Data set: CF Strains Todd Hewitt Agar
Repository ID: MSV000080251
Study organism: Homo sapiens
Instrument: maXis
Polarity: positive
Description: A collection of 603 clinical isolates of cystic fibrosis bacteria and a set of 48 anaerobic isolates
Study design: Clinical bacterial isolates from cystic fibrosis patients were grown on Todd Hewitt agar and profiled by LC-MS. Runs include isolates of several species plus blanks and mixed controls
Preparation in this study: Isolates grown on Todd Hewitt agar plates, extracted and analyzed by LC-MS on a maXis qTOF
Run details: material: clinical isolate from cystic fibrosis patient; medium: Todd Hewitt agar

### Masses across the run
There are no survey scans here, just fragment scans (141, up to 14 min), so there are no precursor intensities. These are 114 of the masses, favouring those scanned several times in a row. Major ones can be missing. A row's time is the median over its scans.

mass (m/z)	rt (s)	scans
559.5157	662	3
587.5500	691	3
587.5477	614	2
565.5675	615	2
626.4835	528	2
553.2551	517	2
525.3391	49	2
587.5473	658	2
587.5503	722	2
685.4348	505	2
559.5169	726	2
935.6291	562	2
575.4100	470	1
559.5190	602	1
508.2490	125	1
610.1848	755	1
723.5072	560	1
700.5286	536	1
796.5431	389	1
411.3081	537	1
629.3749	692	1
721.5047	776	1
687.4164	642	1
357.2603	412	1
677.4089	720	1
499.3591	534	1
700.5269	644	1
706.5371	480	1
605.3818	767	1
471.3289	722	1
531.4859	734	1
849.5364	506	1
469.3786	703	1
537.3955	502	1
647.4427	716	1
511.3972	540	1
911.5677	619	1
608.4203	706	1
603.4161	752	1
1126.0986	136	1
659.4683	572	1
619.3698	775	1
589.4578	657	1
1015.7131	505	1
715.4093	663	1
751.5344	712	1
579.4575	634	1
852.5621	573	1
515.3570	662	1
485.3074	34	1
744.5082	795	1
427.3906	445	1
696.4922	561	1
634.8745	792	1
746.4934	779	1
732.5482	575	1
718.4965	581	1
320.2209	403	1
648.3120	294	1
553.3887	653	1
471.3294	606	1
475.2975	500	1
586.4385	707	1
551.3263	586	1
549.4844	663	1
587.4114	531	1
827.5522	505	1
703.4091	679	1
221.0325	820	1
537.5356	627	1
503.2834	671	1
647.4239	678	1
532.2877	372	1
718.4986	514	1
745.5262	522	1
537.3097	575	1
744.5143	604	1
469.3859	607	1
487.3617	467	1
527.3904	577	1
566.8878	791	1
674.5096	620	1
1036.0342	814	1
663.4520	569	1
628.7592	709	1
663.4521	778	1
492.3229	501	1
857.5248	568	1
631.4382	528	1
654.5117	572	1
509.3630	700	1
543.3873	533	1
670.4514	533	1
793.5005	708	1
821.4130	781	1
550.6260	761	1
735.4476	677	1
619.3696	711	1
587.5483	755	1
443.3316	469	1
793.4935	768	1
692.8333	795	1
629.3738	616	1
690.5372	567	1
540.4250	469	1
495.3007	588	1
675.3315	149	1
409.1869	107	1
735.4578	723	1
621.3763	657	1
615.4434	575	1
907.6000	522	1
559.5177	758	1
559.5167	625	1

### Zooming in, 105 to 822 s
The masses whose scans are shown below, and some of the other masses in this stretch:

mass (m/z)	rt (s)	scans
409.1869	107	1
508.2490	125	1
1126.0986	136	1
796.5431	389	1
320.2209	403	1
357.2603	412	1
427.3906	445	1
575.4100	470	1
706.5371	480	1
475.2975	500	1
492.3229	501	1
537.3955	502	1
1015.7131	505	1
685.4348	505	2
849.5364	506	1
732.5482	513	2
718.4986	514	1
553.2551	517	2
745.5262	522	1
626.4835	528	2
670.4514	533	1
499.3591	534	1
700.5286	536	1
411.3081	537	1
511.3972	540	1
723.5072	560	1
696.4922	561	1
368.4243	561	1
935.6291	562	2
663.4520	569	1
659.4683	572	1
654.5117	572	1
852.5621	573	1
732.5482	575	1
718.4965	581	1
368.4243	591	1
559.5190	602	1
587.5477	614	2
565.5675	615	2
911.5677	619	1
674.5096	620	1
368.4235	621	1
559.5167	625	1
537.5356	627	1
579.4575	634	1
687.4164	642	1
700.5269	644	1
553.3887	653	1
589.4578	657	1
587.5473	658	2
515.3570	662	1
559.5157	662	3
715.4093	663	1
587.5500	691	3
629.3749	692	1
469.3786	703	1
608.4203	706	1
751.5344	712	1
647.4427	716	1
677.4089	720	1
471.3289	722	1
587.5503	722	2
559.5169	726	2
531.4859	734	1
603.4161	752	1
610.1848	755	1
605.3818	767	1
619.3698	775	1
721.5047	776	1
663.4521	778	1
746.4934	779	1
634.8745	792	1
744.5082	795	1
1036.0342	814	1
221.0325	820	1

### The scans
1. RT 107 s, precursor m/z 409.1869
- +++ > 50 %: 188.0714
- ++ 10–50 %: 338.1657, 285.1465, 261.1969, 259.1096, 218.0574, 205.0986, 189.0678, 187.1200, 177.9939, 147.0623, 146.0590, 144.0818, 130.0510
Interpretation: Tentative composition C22H25N4O4+. Estimated probability 0.59.
Peak assignments:
285.1465 C18H21O3+ loss of C4H4N4O
189.0678 C15H9+
188.0714 C11H10NO2+
146.0590 C9H8NO+

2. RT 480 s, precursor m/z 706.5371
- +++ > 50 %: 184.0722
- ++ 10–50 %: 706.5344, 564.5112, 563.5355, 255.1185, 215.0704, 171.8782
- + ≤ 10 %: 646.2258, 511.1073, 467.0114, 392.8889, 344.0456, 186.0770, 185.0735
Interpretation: [M+H]+ of PC 30:0, C38H76NO8P (rule-based lipid annotation).
Peak assignments:
706.5344 C38H77NO8P+ precursor
564.5112 C32H71NO4P+ loss of C6H6O4
563.5355 C37H71O3+ loss of CH6NO5P
215.0704 C13H11O3+
184.0722 C5H15NO4P+

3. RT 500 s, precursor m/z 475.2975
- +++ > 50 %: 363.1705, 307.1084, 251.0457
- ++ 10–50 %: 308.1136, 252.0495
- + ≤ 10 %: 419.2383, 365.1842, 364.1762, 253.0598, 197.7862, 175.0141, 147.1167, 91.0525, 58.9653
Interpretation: Tentatively bis(2,4-ditert-butylphenyl) hydrogen phosphate, CC(C)(C)c1ccc(OP(=O)(O)Oc2ccc(C(C)(C)C)cc2C(C)(C)C)c(C(C)(C)C)c1 (C28H43O4P, [M+H]+). Estimated probability 0.67.
Candidates for C28H43O4P [M+H]+, with the chance of each:
67% bis(2,4-ditert-butylphenyl) hydrogen phosphate, CC(C)(C)c1ccc(OP(=O)(O)Oc2ccc(C(C)(C)C)cc2C(C)(C)C)c(C(C)(C)C)c1
33% not listed
Peak assignments:
365.1842 C20H30O4P+ loss of C8H14
363.1705 C20H28O4P+ loss of C8H16
307.1084 C16H20O4P+ loss of C12H24
253.0598 C12H14O4P+
251.0457 C12H12O4P+
175.0141 C6H8O4P+
147.1167 C11H15+

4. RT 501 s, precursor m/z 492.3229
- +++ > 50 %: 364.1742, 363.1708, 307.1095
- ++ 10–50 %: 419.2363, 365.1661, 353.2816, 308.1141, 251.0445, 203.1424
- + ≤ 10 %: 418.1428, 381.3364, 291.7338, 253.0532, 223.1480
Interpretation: Elutes with scan 3, and together they fit one molecule, C28H43O4P, as [M+H]+ there and [M+NH4]+ here. So this ion is probably C28H47NO4P+.
Peak assignments:
419.2363 C24H36O4P+ loss of C4H11N
363.1708 C20H28O4P+ loss of C8H19N
307.1095 C16H20O4P+ loss of C12H27N
251.0445 C12H12O4P+
223.1480 C17H19+
203.1424 C14H19O+

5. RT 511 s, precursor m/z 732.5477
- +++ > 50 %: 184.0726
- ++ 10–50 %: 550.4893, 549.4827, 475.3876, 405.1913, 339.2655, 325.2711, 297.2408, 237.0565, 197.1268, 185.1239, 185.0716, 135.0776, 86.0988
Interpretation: Tentative composition C40H79NO8P+. A better scan would help confirm this. Estimated probability 0.55.
Peak assignments:
550.4893 C31H69NO4P+ loss of C9H10O4
549.4827 C35H65O4+ loss of C5H14NO4P
475.3876 C27H56O4P+
325.2711 C20H37O3+
297.2408 C18H33O3+
184.0726 C5H15NO4P+

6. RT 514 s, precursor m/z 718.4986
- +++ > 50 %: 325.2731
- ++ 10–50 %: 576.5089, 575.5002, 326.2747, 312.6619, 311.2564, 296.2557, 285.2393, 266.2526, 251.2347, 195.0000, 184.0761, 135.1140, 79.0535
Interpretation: Tentative composition C38H73NO9P+. Estimated probability 0.58.
Peak assignments:
575.5002 C37H67O4+ loss of CH6NO5P
325.2731 C20H37O3+
311.2564 C19H35O3+
296.2557 C18H34NO2+
285.2393 C17H33O3+
251.2347 C17H31O+
184.0761 C12H10NO+
79.0535 C6H7+

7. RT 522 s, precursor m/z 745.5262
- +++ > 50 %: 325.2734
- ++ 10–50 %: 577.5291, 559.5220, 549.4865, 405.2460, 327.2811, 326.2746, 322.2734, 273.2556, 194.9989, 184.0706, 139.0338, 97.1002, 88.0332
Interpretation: Low-mass fragments fit 97.1002 C7H13+.

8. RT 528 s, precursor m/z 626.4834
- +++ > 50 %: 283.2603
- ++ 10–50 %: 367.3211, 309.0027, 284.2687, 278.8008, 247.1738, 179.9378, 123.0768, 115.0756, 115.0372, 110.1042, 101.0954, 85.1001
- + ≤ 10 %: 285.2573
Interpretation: Low-mass fragments fit 85.1001 C6H13+.

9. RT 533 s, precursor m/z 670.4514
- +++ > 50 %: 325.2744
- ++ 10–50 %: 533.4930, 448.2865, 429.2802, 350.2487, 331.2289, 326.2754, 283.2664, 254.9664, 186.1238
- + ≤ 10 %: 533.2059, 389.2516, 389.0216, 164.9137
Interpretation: Tentative composition C36H64NO10+. Estimated probability 0.60.
Peak assignments:
448.2865 C22H42NO8+
429.2802 C23H41O7+
389.2516 C20H37O7+
350.2487 C24H32NO+
325.2744 C20H37O3+

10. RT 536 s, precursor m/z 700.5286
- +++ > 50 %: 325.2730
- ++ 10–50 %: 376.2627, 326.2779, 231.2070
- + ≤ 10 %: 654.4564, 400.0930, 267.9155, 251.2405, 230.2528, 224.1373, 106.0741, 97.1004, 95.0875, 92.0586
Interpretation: Tentative composition C39H75NO7P+. Estimated probability 0.81. Likely class: Glycerophospholipids.
Peak assignments:
325.2730 C20H37O3+
97.1004 C7H13+

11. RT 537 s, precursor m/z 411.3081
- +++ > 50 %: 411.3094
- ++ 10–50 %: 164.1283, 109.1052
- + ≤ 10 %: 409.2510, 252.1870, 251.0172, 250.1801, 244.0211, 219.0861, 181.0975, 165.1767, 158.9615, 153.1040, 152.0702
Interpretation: Tentative composition C22H44NaO5+. Another ion of the same compound would help confirm this.

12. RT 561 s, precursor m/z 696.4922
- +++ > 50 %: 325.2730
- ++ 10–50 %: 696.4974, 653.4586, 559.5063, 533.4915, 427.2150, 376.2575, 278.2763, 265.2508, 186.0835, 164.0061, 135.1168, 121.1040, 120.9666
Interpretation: Low-mass fragments fit 135.1168 C10H15+.

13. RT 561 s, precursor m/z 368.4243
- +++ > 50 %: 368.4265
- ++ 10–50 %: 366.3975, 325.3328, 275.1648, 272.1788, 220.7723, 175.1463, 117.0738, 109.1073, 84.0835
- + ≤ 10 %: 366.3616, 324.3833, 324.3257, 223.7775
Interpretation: Tentative composition C25H54N+. A better scan would help confirm this.

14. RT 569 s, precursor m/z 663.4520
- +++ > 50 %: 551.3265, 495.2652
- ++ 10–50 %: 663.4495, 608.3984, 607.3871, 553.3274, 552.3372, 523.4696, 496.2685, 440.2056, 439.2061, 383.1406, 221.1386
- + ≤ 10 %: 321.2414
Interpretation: [M+H]+ of C42H63O4P; a weak lead is Tris(2,4-di-tert-butylphenyl)phosphate, CC(C)(C)c1ccc(OP(=O)(Oc2ccc(C(C)(C)C)cc2C(C)(C)C)Oc2ccc(C(C)(C)C)cc2C(C)(C)C)c(C(C)(C)C)c1 or something close to it. Estimated probability 0.58. Likely class: Organic phosphoric acids and derivatives.
Candidates for C42H63O4P [M+H]+, with the chance of each:
43% Tris(2,4-di-tert-butylphenyl)phosphate, CC(C)(C)c1ccc(OP(=O)(Oc2ccc(C(C)(C)C)cc2C(C)(C)C)Oc2ccc(C(C)(C)C)cc2C(C)(C)C)c(C(C)(C)C)c1
6% tris(2,6-ditert-butylphenyl) phosphate, CC(C)(C)c1cccc(C(C)(C)C)c1OP(=O)(Oc1c(C(C)(C)C)cccc1C(C)(C)C)Oc1c(C(C)(C)C)cccc1C(C)(C)C
51% not listed
Peak assignments:
663.4495 C42H64O4P+ precursor
607.3871 C38H56O4P+ loss of C4H8
551.3265 C34H48O4P+ loss of C8H16
495.2652 C30H40O4P+ loss of C12H24
383.1406 C22H24O4P+

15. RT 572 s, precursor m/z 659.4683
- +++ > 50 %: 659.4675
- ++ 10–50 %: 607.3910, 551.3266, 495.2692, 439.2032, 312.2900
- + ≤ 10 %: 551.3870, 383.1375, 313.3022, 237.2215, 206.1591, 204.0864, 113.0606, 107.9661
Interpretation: Low-mass fragments fit 113.0606 C6H9O2+.

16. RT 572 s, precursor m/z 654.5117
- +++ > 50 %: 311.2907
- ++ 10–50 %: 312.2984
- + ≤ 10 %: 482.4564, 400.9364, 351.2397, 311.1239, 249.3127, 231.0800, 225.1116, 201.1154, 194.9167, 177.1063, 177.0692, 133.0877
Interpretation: Tentative composition C34H72NO10+. A better scan would help confirm this. Some main peaks are unassigned, so the spectrum may be mixed.

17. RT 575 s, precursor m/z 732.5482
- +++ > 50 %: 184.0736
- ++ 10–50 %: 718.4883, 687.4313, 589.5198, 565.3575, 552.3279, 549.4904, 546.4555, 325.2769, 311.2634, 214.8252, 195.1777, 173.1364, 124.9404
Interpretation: Tentatively the lipid PE 35:1 (C40H78NO8P, [M+H]+). A better scan would help confirm this. Estimated probability 0.67.
Peak assignments:
589.5198 C38H69O4+

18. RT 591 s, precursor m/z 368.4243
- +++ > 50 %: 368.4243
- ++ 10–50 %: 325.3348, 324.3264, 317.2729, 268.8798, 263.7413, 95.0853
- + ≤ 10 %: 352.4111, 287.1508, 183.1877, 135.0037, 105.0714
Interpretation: Tentative composition C25H54N+. A better scan would help confirm this.

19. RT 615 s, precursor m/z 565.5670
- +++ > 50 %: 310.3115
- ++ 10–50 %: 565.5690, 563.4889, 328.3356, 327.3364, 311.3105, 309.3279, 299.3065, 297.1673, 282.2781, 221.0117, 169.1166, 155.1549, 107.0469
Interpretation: Tentative composition C36H73N2O2+.

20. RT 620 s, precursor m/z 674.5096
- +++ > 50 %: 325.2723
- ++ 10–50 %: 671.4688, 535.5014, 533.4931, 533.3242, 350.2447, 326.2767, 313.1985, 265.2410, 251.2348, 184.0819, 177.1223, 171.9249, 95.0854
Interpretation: Low-mass fragments fit 95.0854 C7H11+.

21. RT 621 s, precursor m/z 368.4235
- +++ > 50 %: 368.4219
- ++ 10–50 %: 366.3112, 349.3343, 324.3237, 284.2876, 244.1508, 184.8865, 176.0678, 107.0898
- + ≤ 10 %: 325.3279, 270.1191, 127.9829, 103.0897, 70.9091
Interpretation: Tentative composition C25H54N+. A better scan would help confirm this. Some main peaks are unassigned, so the spectrum may be mixed.

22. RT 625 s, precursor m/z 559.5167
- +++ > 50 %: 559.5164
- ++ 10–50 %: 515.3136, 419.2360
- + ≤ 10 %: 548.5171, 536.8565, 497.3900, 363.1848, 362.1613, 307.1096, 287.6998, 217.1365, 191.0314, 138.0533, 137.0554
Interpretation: Tentative composition C34H68N2NaO2+. Another ion of the same compound would help confirm this.

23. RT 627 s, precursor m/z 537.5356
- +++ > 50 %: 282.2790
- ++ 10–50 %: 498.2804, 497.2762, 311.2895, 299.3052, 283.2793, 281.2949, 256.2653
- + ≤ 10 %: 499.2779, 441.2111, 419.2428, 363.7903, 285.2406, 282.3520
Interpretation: Tentative composition C34H69N2O2+. Estimated probability 0.83.
Candidates for C34H68N2O2 [M+H]+, with the chance of each:
21% N-[2-(hexadecanoylamino)ethyl]hexadecanamide, CCCCCCCCCCCCCCCC(=O)NCCNC(=O)CCCCCCCCCCCCCCC
3% 2-hexyl-N-[2-(2-hexyldecanoylamino)ethyl]decanamide, CCCCCCCCC(CCCCCC)C(=O)NCCNC(=O)C(CCCCCC)CCCCCCCC
76% not listed
Peak assignments:
299.3052 C18H39N2O+
282.2790 C18H36NO+
281.2949 C18H37N2+

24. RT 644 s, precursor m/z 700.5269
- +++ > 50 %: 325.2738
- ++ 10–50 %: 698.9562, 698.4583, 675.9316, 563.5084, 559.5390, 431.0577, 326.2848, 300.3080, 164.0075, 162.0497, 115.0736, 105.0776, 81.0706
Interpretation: Low-mass fragments fit 81.0706 C6H9+.

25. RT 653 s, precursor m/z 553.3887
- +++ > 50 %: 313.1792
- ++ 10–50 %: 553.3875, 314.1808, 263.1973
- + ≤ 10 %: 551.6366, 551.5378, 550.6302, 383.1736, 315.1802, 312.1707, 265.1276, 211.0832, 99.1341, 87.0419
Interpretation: Tentative composition C30H58NaO5S+. Estimated probability 0.67.
Candidates for C30H58O5S [M+Na]+, with the chance of each:
35% Didodecyl 3,3'-sulphinylbispropionate, CCCCCCCCCCCCOC(=O)CC[S+]([O-])CCC(=O)OCCCCCCCCCCCC
65% not listed
Peak assignments:
553.3875 C30H58NaO5S+ precursor
313.1792 C15H30NaO3S+
263.1973 C15H28NaO2+

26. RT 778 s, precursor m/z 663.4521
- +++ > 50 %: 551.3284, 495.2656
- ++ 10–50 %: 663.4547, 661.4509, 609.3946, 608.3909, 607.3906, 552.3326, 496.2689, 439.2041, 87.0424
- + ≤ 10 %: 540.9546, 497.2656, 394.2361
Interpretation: [M+H]+ of C42H63O4P. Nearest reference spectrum Tris(2,4-di-tert-butylphenyl)phosphate, CC(C)(C)c1ccc(OP(=O)(Oc2ccc(C(C)(C)C)cc2C(C)(C)C)Oc2ccc(C(C)(C)C)cc2C(C)(C)C)c(C(C)(C)C)c1; the fit is partial, so an isomer is as likely. (Organic acids and derivatives / Organic phosphoric acids and derivatives).
Peak assignments:
607.3906 C38H56O4P+ loss of C4H8
551.3284 C34H48O4P+ loss of C8H16
495.2656 C30H40O4P+ loss of C12H24
439.2041 C26H32O4P+

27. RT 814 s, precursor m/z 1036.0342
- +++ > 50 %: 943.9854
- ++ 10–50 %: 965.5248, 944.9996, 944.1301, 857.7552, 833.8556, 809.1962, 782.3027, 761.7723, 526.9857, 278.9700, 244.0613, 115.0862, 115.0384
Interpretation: Low-mass fragments fit 115.0862 C5H11N2O+, 115.0384 C5H7O3+.

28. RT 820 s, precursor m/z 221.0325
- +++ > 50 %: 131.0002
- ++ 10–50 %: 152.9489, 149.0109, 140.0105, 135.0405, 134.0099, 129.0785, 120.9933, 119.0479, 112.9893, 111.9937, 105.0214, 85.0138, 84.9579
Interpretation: Candidate ion formulas, none certain: C6H10N2O5P+, score 0.22; C7H10ClN2O4+, score 0.18.

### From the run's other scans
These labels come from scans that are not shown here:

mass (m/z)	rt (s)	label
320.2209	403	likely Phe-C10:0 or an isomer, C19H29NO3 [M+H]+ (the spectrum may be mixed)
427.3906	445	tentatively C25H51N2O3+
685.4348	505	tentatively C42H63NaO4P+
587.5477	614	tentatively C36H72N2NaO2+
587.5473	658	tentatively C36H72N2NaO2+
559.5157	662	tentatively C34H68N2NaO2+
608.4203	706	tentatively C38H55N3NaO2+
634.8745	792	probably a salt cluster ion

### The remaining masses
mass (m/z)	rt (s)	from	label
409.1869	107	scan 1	tentatively C22H25N4O4+
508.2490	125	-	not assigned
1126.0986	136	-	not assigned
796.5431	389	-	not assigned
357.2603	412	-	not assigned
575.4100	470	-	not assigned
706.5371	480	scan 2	PC 30:0, C38H76NO8P [M+H]+
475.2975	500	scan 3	tentatively bis(2,4-ditert-butylphenyl) hydrogen phosphate, C28H43O4P [M+H]+, usually a lab contaminant
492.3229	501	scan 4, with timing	probably [M+NH4]+ of the molecule that gives 475.2975 (C28H43O4P), usually a lab contaminant
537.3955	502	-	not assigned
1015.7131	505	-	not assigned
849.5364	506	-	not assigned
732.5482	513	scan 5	tentatively C40H79NO8P+
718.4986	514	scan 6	tentatively C38H73NO9P+
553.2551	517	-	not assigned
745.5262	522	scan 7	not assigned
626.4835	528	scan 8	not assigned
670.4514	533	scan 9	tentatively C36H64NO10+
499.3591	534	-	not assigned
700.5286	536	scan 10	tentatively C39H75NO7P+
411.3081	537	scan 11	tentatively C22H44NaO5+
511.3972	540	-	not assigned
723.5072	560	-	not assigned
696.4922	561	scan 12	not assigned
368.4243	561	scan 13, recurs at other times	tentatively C25H54N+ (perhaps background, or a peak's tail)
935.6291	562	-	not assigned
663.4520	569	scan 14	tentatively Tris(2,4-di-tert-butylphenyl)phosphate or an isomer, C42H63O4P [M+H]+, usually a lab contaminant
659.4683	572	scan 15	not assigned
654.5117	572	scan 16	tentatively C34H72NO10+ (the spectrum may be mixed)
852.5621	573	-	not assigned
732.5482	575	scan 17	tentatively PE 35:1, C40H78NO8P [M+H]+
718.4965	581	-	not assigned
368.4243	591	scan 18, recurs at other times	tentatively C25H54N+ (perhaps background, or a peak's tail)
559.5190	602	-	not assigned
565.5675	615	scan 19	tentatively C36H73N2O2+
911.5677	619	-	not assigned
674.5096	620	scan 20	not assigned
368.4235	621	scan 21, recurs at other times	tentatively C25H54N+ (the spectrum may be mixed) (perhaps background, or a peak's tail)
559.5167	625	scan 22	tentatively C34H68N2NaO2+
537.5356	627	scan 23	tentatively C34H69N2O2+
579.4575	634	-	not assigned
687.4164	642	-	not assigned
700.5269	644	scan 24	not assigned
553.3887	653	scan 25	tentatively C30H58NaO5S+
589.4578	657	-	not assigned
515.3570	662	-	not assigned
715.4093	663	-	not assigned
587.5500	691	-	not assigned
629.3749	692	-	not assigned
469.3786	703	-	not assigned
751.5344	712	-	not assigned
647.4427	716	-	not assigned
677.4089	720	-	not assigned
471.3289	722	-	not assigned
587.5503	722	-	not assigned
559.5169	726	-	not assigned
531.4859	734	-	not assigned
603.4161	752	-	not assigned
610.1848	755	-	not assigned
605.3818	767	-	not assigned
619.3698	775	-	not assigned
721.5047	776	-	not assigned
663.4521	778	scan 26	tentatively Tris(2,4-di-tert-butylphenyl)phosphate or an isomer, C42H63O4P [M+H]+, usually a lab contaminant
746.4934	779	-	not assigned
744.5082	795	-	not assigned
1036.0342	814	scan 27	not assigned
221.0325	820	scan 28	not assigned

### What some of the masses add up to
- At 500 s, 2 masses probably come from one molecule, tentatively bis(2,4-ditert-butylphenyl) hydrogen phosphate (C28H43O4P), usually a lab contaminant: 475.2975 [M+H]+ and 492.3229 [M+NH4]+.